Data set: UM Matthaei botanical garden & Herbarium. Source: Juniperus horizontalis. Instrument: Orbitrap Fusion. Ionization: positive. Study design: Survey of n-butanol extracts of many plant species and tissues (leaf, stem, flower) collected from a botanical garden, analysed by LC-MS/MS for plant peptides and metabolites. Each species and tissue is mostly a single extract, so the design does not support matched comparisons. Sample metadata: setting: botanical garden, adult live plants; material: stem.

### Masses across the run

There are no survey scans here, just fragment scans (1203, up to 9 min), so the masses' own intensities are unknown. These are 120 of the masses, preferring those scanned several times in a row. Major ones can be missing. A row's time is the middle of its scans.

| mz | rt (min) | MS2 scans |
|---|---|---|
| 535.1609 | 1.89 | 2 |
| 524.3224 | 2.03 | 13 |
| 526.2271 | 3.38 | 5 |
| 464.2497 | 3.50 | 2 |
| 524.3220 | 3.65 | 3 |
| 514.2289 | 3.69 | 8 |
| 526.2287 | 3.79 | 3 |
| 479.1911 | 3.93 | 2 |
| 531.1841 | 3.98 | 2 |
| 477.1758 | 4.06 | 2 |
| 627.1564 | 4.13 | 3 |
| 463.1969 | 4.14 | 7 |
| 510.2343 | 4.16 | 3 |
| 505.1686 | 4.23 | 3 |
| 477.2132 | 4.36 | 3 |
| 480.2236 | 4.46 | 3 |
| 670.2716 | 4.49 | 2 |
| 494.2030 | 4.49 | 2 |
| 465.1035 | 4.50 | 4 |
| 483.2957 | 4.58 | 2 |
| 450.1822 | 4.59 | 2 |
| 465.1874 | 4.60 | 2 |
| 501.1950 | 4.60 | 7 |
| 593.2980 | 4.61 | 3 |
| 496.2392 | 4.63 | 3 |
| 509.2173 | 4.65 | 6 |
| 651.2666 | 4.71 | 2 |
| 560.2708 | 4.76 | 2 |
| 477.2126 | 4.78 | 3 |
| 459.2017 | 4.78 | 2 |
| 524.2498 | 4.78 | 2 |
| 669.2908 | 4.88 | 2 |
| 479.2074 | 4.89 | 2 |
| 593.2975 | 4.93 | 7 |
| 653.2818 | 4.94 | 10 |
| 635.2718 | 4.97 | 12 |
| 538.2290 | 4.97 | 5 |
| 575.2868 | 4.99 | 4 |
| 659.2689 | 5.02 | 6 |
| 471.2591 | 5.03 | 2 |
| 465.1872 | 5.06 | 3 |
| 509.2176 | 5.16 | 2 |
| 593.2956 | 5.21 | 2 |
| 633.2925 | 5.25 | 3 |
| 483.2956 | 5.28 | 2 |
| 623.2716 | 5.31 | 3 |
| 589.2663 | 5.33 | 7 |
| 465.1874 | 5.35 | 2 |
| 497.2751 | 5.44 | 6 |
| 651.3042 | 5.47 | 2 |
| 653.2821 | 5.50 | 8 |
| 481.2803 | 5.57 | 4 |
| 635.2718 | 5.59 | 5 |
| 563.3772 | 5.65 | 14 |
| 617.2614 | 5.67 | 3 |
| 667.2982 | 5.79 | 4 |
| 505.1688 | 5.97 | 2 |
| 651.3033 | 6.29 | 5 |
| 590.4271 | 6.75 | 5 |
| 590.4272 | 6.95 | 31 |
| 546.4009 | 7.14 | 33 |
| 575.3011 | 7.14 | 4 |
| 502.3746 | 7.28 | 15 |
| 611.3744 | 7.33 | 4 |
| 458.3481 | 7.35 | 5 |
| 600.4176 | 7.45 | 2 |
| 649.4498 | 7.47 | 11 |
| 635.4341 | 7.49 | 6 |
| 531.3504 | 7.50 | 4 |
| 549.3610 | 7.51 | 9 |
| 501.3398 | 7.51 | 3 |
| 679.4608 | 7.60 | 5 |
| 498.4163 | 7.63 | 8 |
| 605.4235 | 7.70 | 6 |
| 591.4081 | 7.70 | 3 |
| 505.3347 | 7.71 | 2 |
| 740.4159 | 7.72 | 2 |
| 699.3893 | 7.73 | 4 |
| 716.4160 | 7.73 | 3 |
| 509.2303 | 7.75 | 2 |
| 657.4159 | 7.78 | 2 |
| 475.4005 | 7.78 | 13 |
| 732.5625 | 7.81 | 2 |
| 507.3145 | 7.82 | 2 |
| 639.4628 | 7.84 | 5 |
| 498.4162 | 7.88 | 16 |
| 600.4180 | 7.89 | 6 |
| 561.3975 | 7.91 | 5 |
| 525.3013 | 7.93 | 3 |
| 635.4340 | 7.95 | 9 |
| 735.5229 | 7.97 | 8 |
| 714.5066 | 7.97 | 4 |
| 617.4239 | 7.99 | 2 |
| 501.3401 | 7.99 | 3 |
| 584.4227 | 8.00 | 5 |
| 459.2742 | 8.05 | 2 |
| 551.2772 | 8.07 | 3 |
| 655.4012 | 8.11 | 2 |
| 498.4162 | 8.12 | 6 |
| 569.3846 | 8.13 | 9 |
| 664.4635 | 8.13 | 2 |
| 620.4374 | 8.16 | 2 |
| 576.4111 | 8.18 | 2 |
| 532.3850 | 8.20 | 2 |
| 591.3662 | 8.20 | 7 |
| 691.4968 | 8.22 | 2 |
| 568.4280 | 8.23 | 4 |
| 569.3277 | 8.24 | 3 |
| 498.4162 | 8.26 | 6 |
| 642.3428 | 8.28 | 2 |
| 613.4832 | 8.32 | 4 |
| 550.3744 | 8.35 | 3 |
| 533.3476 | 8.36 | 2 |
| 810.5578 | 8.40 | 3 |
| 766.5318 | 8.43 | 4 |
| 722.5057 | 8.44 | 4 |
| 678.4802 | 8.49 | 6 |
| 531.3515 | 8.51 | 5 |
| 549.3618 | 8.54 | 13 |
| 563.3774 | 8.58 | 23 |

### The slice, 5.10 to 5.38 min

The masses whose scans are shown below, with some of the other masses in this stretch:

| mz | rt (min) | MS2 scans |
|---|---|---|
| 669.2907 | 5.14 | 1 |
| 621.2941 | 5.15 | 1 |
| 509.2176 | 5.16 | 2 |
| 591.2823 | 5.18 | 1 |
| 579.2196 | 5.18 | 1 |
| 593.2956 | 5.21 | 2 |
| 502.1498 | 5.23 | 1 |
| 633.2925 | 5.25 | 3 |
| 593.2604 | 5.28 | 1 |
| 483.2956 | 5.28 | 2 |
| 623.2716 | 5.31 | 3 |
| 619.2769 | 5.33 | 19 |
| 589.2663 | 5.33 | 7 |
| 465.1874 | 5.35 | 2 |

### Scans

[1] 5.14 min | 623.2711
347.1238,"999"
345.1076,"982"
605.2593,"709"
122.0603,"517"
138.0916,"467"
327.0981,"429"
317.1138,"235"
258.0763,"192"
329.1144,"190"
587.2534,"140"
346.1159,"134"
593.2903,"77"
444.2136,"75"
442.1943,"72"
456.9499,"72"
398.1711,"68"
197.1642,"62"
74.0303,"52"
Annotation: C32H39N4O9+; most likely C32H38N4O9 as [M+H]+. No structure assigned. Likely class: Tetrapyrroles and derivatives.
Annotated peaks:
  122.0603 C7H8NO+
  138.0916 C8H12NO+
  197.1642 C11H21N2O+
  258.0763 C14H12NO4+
  317.1138 C16H17N2O5+
  327.0981 C17H15N2O5+
  329.1144 C17H17N2O5+
  345.1076 C17H17N2O6+
  346.1159 C17H18N2O6+•
  347.1238 C17H19N2O6+
  398.1711 C21H24N3O5+
  444.2136 C23H30N3O6+
  587.2534 C32H35N4O7+ loss of 2 H2O
  605.2593 C32H37N4O8+ loss of H2O

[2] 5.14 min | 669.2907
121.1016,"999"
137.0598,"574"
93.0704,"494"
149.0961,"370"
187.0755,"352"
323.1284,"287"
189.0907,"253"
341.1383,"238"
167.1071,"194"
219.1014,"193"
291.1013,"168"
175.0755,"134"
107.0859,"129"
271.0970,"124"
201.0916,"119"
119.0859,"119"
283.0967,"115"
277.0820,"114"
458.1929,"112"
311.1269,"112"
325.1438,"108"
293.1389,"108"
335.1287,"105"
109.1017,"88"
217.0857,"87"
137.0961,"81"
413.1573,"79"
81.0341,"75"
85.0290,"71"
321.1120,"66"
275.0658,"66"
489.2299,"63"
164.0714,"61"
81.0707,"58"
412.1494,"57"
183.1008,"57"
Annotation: Tentative composition C36H45O12+.
Annotated peaks:
  81.0341 C5H5O+
  81.0707 C6H9+
  85.0290 C4H5O2+
  93.0704 C7H9+
  107.0859 C8H11+
  109.1017 C8H13+
  119.0859 C9H11+
  121.1016 C9H13+
  137.0598 C8H9O2+
  137.0961 C9H13O+
  149.0961 C10H13O+
  167.1071 C10H15O2+
  175.0755 C11H11O2+
  183.1008 C10H15O3+
  187.0755 C12H11O2+
  189.0907 C12H13O2+
  201.0916 C13H13O2+
  217.0857 C13H13O3+
  219.1014 C13H15O3+
  271.0970 C16H15O4+
  283.0967 C17H15O4+
  291.1013 C19H15O3+
  293.1389 C16H21O5+
  311.1269 C19H19O4+
  321.1120 C20H17O4+
  323.1284 C20H19O4+
  325.1438 C20H21O4+
  335.1287 C21H19O4+
  341.1383 C20H21O5+
  458.1929 C25H30O8+•
  489.2299 C30H33O6+

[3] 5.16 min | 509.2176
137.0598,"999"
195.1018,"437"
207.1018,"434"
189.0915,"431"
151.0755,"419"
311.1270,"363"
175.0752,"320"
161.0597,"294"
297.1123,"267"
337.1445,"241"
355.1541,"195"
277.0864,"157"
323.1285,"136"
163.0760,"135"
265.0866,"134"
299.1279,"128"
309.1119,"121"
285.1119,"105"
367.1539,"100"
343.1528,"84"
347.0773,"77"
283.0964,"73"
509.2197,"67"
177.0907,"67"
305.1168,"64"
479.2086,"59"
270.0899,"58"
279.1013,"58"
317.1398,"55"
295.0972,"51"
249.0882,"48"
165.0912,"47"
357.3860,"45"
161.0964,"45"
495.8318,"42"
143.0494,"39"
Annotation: C29H33O8+; most likely C29H32O8 as [M+H]+. No structure assigned.
Annotated peaks:
  137.0598 C8H9O2+
  151.0755 C9H11O2+
  161.0597 C10H9O2+
  161.0964 C11H13O+
  163.0760 C10H11O2+
  165.0912 C10H13O2+
  175.0752 C11H11O2+
  177.0907 C11H13O2+
  189.0915 C12H13O2+
  195.1018 C11H15O3+
  207.1018 C12H15O3+
  265.0866 C17H13O3+
  277.0864 C18H13O3+
  279.1013 C18H15O3+
  283.0964 C17H15O4+
  285.1119 C17H17O4+
  295.0972 C18H15O4+
  297.1123 C18H17O4+
  299.1279 C18H19O4+
  305.1168 C20H17O3+
  309.1119 C19H17O4+
  311.1270 C19H19O4+
  317.1398 C18H21O5+
  323.1285 C20H19O4+
  337.1445 C21H21O4+
  343.1528 C20H23O5+
  347.0773 C17H15O8+
  355.1541 C21H23O5+
  367.1539 C22H23O5+
  479.2086 C28H31O7+ loss of CH2O
  509.2197 precursor

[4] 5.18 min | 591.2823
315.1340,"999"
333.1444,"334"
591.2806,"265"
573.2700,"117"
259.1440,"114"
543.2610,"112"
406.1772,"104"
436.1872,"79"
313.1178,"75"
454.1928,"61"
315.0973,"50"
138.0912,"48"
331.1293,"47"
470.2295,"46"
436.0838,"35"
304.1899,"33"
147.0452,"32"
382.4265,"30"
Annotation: C32H39N4O7+; most likely C32H38N4O7 as [M+H]+. No structure assigned.
Annotated peaks:
  138.0912 C8H12NO+
  259.1440 C15H19N2O2+
  313.1178 C17H17N2O4+
  315.0973 C16H15N2O5+
  315.1340 C17H19N2O4+
  331.1293 C17H19N2O5+
  333.1444 C17H21N2O5+
  406.1772 C23H24N3O4+
  436.1872 C24H26N3O5+
  470.2295 C25H32N3O6+
  543.2610 C31H35N4O5+ loss of CH4O2
  573.2700 C32H37N4O6+ loss of H2O
  591.2806 precursor

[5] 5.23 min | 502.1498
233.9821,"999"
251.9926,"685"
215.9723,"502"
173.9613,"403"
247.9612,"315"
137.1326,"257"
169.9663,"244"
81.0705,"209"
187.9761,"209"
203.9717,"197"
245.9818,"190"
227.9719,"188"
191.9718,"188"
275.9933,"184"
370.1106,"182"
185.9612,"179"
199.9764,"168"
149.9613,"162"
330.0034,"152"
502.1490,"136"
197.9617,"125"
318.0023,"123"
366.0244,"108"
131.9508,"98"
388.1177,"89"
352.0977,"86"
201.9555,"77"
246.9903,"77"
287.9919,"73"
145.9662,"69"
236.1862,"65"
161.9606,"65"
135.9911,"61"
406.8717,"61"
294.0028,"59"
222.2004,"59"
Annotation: Small ions: 137.1326 C10H17+, 81.0705 C6H9+. Tentative formulas, best first: C20H28N3O10S+, score 0.14. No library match.

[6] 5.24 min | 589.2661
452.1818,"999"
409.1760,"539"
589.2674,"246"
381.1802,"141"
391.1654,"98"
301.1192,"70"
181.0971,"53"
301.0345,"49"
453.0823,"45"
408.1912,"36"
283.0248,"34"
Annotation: C32H37N4O7+; most likely C32H36N4O7 as [M+H]+. No structure assigned.
Annotated peaks:
  181.0971 C9H13N2O2+
  301.1192 C16H17N2O4+
  381.1802 C22H25N2O4+
  391.1654 C23H23N2O4+
  409.1760 C23H25N2O5+
  452.1818 C24H26N3O6+
  589.2674 precursor

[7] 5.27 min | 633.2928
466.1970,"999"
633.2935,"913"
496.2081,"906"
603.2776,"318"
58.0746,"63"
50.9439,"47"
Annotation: Tentative formulas, best first: C33H45O12+, score 0.09. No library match.

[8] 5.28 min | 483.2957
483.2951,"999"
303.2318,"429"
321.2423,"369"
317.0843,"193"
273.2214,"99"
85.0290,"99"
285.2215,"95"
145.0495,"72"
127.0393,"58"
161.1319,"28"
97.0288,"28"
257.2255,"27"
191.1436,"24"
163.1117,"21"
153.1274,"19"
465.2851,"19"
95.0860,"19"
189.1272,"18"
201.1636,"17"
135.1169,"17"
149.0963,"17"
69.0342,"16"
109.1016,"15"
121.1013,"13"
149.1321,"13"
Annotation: C26H43O8+; most likely C26H42O8 as [M+H]+. No structure assigned. Likely class: Prenol lipids.
Annotated peaks:
  85.0290 C4H5O2+
  95.0860 C7H11+
  97.0288 C5H5O2+
  127.0393 C6H7O3+
  145.0495 C6H9O4+
  153.1274 C10H17O+
  161.1319 C12H17+
  163.1117 C11H15O+
  189.1272 C13H17O+
  191.1436 C13H19O+
  257.2255 C19H29+
  273.2214 C19H29O+
  285.2215 C20H29O+
  303.2318 C20H31O2+
  321.2423 C20H33O3+
  465.2851 C26H41O7+ loss of H2O
  483.2951 precursor

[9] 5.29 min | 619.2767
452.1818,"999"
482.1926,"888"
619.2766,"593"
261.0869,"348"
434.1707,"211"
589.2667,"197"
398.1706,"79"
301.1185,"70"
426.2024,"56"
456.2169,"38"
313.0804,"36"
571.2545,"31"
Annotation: C33H39N4O8+; most likely C33H38N4O8 as [M+H]+. No structure assigned.
Annotated peaks:
  261.0869 C13H13N2O4+
  301.1185 C16H17N2O4+
  398.1706 C21H24N3O5+
  426.2024 C23H28N3O5+
  434.1707 C24H24N3O5+
  452.1818 C24H26N3O6+
  482.1926 C25H28N3O7+
  589.2667 C32H37N4O7+ loss of CH2O
  619.2766 precursor

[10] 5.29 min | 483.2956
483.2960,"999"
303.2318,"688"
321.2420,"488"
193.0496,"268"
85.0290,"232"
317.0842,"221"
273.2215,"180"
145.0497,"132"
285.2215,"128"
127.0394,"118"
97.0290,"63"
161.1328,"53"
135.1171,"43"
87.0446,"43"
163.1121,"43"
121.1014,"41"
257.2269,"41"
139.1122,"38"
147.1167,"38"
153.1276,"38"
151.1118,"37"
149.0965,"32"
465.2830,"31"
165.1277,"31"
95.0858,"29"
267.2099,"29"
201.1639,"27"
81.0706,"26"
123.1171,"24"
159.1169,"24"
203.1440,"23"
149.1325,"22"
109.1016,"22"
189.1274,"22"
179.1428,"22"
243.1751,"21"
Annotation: Tentative composition C26H43O8+.
Annotated peaks:
  85.0290 C4H5O2+
  87.0446 C4H7O2+
  95.0858 C7H11+
  97.0290 C5H5O2+
  121.1014 C9H13+
  127.0394 C6H7O3+
  135.1171 C10H15+
  139.1122 C9H15O+
  145.0497 C6H9O4+
  147.1167 C11H15+
  149.0965 C10H13O+
  151.1118 C10H15O+
  153.1276 C10H17O+
  161.1328 C12H17+
  163.1121 C11H15O+
  165.1277 C11H17O+
  193.0496 C10H9O4+
  257.2269 C19H29+
  273.2215 C19H29O+
  285.2215 C20H29O+
  303.2318 C20H31O2+
  321.2420 C20H33O3+
  465.2830 C26H41O7+ loss of H2O
  483.2960 precursor

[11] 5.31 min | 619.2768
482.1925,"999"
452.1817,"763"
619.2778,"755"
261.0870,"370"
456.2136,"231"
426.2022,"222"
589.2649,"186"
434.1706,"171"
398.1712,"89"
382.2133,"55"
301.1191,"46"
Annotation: Tentative composition C33H39N4O8+.
Annotated peaks:
  261.0870 C13H13N2O4+
  301.1191 C16H17N2O4+
  382.2133 C22H28N3O3+
  398.1712 C21H24N3O5+
  426.2022 C23H28N3O5+
  434.1706 C24H24N3O5+
  452.1817 C24H26N3O6+
  456.2136 C24H30N3O6+
  482.1925 C25H28N3O7+
  589.2649 C32H37N4O7+ loss of CH2O
  619.2778 precursor

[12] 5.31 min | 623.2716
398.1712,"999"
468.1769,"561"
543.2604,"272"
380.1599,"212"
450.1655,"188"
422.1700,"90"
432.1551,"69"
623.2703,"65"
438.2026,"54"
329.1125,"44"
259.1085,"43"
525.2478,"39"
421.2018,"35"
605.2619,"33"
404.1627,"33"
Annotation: C32H39N4O9+; most likely C32H38N4O9 as [M+H]+. No structure assigned. A better scan would help confirm this.
Annotated peaks:
  259.1085 C14H15N2O3+
  329.1125 C17H17N2O5+
  380.1599 C21H22N3O4+
  398.1712 C21H24N3O5+
  422.1700 C23H24N3O5+
  432.1551 C24H22N3O5+
  438.2026 C24H28N3O5+
  450.1655 C24H24N3O6+
  468.1769 C24H26N3O7+
  623.2703 precursor

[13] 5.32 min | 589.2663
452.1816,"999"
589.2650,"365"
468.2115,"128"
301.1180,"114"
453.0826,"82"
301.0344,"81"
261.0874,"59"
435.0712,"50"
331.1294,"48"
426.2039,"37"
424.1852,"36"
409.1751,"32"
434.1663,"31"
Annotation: C32H37N4O7+; most likely C32H36N4O7 as [M+H]+. No structure assigned.
Annotated peaks:
  261.0874 C13H13N2O4+
  301.1180 C16H17N2O4+
  331.1294 C17H19N2O5+
  452.1816 C24H26N3O6+
  468.2115 C25H30N3O6+
  589.2650 precursor

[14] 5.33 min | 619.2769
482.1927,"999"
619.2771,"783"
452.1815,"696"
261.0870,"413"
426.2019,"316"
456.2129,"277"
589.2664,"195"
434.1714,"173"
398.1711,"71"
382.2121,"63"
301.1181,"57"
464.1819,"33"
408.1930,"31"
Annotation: Tentative composition C33H39N4O8+. A better scan would help confirm this.
Annotated peaks:
  261.0870 C13H13N2O4+
  301.1181 C16H17N2O4+
  382.2121 C22H28N3O3+
  398.1711 C21H24N3O5+
  426.2019 C23H28N3O5+
  434.1714 C24H24N3O5+
  452.1815 C24H26N3O6+
  456.2129 C24H30N3O6+
  482.1927 C25H28N3O7+
  589.2664 C32H37N4O7+ loss of CH2O
  619.2771 precursor

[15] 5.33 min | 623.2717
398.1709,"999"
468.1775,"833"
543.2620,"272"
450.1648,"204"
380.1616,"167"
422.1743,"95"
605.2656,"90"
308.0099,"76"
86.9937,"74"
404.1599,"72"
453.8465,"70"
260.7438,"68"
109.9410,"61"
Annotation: C32H39N4O9+; most likely C32H38N4O9 as [M+H]+. No structure assigned. A better scan would help confirm this.
Annotated peaks:
  380.1616 C21H22N3O4+
  398.1709 C21H24N3O5+
  404.1599 C23H22N3O4+
  450.1648 C24H24N3O6+
  468.1775 C24H26N3O7+

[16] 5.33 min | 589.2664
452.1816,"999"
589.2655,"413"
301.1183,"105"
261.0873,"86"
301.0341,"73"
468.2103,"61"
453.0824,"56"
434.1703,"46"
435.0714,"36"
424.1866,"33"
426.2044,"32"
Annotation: C32H37N4O7+; most likely C32H36N4O7 as [M+H]+. No structure assigned.
Annotated peaks:
  261.0873 C13H13N2O4+
  301.0341 C15H9O7+
  301.1183 C16H17N2O4+
  434.1703 C24H24N3O5+
  452.1816 C24H26N3O6+
  589.2655 precursor

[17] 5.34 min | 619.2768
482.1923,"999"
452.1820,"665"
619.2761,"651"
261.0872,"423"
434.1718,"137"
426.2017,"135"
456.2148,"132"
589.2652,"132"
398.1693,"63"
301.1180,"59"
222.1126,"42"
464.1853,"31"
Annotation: Tentative composition C33H39N4O8+.
Annotated peaks:
  222.1126 C12H16NO3+
  261.0872 C13H13N2O4+
  301.1180 C16H17N2O4+
  426.2017 C23H28N3O5+
  434.1718 C24H24N3O5+
  452.1820 C24H26N3O6+
  482.1923 C25H28N3O7+
  589.2652 C32H37N4O7+ loss of CH2O
  619.2761 precursor

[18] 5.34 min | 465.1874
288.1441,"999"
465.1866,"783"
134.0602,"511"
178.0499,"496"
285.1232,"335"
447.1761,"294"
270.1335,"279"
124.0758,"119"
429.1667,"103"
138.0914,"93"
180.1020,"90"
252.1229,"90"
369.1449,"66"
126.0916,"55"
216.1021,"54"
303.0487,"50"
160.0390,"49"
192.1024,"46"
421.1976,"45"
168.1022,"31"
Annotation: C22H29N2O9+; most likely C22H28N2O9 as [M+H]+. No structure assigned. A better scan would help confirm this.
Annotated peaks:
  124.0758 C7H10NO+
  126.0916 C7H12NO+
  134.0602 C8H8NO+
  138.0914 C8H12NO+
  160.0390 C9H6NO2+
  178.0499 C9H8NO3+
  180.1020 C10H14NO2+
  192.1024 C11H14NO2+
  216.1021 C13H14NO2+
  252.1229 C13H18NO4+
  270.1335 C13H20NO5+
  285.1232 C16H17N2O3+
  288.1441 C13H22NO6+
  303.0487 C15H11O7+
  369.1449 C20H21N2O5+
  421.1976 C21H29N2O7+ loss of CO2
  429.1667 C22H25N2O7+ loss of 2 H2O
  447.1761 C22H27N2O8+ loss of H2O
  465.1866 precursor

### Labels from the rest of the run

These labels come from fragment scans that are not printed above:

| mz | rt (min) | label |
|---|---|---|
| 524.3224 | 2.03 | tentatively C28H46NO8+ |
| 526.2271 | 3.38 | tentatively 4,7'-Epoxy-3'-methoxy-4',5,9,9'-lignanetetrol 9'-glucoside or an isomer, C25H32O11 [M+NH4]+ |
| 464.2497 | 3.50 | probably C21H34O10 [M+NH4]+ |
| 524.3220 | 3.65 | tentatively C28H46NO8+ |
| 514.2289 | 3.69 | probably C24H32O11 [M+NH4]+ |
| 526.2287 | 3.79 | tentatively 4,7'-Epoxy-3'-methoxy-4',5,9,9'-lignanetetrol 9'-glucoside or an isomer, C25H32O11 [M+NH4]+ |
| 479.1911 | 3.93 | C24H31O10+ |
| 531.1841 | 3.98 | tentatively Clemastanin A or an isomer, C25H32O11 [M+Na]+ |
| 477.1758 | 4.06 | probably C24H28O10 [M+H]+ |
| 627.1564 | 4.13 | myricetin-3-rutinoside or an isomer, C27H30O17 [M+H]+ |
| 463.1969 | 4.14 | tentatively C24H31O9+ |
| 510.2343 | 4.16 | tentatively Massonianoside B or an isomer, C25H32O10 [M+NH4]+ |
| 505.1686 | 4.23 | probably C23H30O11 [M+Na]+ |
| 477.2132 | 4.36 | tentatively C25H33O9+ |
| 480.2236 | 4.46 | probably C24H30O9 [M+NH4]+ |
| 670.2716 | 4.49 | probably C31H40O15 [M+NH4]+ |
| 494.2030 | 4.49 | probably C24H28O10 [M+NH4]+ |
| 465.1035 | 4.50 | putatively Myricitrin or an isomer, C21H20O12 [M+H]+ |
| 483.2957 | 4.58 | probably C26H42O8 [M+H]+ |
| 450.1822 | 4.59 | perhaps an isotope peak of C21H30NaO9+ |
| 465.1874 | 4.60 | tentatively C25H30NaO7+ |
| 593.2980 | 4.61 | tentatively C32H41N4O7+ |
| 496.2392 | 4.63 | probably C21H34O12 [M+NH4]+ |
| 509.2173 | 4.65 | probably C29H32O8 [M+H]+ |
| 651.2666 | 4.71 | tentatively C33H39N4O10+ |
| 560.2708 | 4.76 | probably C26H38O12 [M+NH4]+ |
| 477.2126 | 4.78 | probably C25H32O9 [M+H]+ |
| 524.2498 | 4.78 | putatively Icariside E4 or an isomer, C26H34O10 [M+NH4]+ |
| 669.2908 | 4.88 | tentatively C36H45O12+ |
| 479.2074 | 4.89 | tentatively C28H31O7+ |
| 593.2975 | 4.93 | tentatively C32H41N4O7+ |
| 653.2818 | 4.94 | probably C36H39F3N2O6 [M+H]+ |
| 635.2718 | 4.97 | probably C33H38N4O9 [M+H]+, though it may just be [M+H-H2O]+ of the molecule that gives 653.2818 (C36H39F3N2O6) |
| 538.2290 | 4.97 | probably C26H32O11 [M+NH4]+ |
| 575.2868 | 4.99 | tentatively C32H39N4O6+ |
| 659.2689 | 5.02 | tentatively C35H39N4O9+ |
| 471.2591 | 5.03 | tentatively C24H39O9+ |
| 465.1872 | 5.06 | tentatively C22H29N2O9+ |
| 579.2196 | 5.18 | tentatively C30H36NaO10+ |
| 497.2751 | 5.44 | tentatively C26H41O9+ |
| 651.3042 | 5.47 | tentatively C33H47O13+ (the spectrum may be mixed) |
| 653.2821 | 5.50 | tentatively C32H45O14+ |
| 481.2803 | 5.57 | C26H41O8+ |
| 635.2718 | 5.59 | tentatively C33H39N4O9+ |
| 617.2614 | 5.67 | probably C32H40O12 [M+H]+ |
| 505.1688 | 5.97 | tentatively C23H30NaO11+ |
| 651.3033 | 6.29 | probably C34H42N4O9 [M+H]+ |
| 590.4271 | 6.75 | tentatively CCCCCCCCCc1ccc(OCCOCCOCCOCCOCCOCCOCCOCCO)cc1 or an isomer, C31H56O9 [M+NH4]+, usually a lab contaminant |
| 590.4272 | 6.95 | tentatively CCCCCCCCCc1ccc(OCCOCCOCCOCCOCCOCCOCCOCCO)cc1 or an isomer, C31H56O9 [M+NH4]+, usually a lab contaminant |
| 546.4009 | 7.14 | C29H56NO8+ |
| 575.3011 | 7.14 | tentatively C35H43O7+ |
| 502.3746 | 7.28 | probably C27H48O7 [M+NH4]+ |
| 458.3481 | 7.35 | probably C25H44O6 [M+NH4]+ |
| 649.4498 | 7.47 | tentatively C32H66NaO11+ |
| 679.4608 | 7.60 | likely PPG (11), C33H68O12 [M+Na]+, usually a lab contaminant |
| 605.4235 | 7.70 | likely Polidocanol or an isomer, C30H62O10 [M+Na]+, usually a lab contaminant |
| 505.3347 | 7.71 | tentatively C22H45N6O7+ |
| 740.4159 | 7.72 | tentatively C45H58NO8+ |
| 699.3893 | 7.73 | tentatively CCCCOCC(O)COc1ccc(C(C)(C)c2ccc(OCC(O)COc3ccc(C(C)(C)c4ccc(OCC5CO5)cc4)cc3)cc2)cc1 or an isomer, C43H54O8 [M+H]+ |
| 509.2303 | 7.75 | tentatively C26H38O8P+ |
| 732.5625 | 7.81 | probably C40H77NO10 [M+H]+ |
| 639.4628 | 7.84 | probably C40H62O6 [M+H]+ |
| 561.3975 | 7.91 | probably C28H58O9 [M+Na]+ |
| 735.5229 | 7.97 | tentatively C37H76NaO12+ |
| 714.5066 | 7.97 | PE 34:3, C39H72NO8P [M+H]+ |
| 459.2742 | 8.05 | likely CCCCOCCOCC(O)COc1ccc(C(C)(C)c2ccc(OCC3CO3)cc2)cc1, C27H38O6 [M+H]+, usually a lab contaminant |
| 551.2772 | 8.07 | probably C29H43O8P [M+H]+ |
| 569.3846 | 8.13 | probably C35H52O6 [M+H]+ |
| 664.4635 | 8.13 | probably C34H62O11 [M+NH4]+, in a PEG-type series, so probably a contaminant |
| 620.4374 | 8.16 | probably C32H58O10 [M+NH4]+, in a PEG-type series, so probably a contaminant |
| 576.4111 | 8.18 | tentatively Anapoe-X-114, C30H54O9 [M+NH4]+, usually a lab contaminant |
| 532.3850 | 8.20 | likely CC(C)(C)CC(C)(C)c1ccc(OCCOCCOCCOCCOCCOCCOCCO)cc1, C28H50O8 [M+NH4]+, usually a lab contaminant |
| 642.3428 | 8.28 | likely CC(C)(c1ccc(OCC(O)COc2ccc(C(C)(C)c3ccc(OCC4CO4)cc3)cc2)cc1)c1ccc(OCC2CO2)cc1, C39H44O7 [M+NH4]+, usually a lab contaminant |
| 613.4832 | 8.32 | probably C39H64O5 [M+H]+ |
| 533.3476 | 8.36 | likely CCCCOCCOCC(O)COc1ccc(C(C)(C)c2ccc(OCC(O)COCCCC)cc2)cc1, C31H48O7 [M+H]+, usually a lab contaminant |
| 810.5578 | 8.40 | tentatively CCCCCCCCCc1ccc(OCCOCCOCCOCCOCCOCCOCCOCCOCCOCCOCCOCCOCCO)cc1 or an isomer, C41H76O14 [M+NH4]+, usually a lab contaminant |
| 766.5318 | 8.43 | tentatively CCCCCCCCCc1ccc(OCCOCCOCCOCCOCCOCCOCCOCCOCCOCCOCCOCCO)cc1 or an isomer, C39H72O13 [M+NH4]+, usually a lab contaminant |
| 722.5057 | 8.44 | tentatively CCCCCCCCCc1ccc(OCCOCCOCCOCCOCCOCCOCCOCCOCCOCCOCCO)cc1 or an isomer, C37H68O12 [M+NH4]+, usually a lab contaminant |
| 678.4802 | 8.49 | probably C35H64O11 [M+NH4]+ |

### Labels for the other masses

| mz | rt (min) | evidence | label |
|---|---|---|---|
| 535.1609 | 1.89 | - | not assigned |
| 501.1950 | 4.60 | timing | probably [M+Na]+ of the molecule that gives 496.2392 (C21H34O12) |
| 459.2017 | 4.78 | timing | probably [M+H-H2O]+ of the molecule that gives 477.2126 (C25H32O9) |
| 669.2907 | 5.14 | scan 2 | tentatively C36H45O12+ |
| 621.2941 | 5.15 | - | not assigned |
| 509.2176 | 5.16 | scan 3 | probably C29H32O8 [M+H]+ |
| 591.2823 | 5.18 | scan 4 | probably C32H38N4O7 [M+H]+ |
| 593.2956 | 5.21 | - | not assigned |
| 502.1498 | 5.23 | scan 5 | not assigned |
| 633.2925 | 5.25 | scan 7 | not assigned |
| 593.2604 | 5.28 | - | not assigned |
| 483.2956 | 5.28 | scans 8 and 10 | probably C26H42O8 [M+H]+ |
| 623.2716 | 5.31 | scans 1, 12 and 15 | probably C32H38N4O9 [M+H]+ |
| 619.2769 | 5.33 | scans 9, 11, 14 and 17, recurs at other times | probably C33H38N4O8 [M+H]+ (perhaps background, or a peak's tail) |
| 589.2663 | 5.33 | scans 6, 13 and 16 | probably C32H36N4O7 [M+H]+ |
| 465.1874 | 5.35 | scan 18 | probably C22H28N2O9 [M+H]+ |
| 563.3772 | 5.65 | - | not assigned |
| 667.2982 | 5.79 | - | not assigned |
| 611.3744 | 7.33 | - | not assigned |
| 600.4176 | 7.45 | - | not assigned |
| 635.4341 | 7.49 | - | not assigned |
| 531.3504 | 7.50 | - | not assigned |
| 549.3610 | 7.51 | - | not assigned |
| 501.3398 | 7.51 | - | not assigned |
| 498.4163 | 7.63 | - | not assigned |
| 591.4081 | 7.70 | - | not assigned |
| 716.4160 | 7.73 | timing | probably [M+NH4]+ of the molecule that gives 699.3893 (C43H54O8) |
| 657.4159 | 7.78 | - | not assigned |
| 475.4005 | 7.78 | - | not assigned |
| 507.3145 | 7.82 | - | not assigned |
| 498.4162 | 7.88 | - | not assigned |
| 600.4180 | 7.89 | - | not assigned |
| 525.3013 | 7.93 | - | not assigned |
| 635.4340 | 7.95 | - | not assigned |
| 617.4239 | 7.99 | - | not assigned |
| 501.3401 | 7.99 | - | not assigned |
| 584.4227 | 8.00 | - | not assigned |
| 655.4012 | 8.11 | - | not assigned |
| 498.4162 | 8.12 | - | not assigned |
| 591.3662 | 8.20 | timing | probably [M+Na]+ of the molecule that gives 569.3846 (C35H52O6) |
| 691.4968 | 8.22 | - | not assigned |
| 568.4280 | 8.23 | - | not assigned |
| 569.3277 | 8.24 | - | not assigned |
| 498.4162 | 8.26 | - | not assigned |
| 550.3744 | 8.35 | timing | probably [M+NH4]+ of the molecule that gives 533.3476 (C31H48O7), usually a lab contaminant |
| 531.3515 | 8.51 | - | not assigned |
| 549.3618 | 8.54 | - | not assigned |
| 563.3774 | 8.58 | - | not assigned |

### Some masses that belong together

- At 4.63 min, 2 masses probably come from one molecule, C21H34O12: 496.2392 [M+NH4]+ and 501.1950 [M+Na]+.
- At 4.78 min, 2 masses probably come from one molecule, C25H32O9: 477.2126 [M+H]+ and 459.2017 [M+H-H2O]+.
- At 7.73 min, 2 masses probably come from one molecule, tentatively CCCCOCC(O)COc1ccc(C(C)(C)c2ccc(OCC(O)COc3ccc(C(C)(C)c4ccc(OCC5CO5)cc4)cc3)cc2)cc1 or an isomer (C43H54O8): 699.3893 [M+H]+ and 716.4160 [M+NH4]+.
- At 8.13 min, 2 masses probably come from one molecule, C35H52O6: 569.3846 [M+H]+ and 591.3662 [M+Na]+.
- At 8.36 min, 2 masses probably come from one molecule, likely CCCCOCCOCC(O)COc1ccc(C(C)(C)c2ccc(OCC(O)COCCCC)cc2)cc1 (C31H48O7), usually a lab contaminant: 533.3476 [M+H]+ and 550.3744 [M+NH4]+.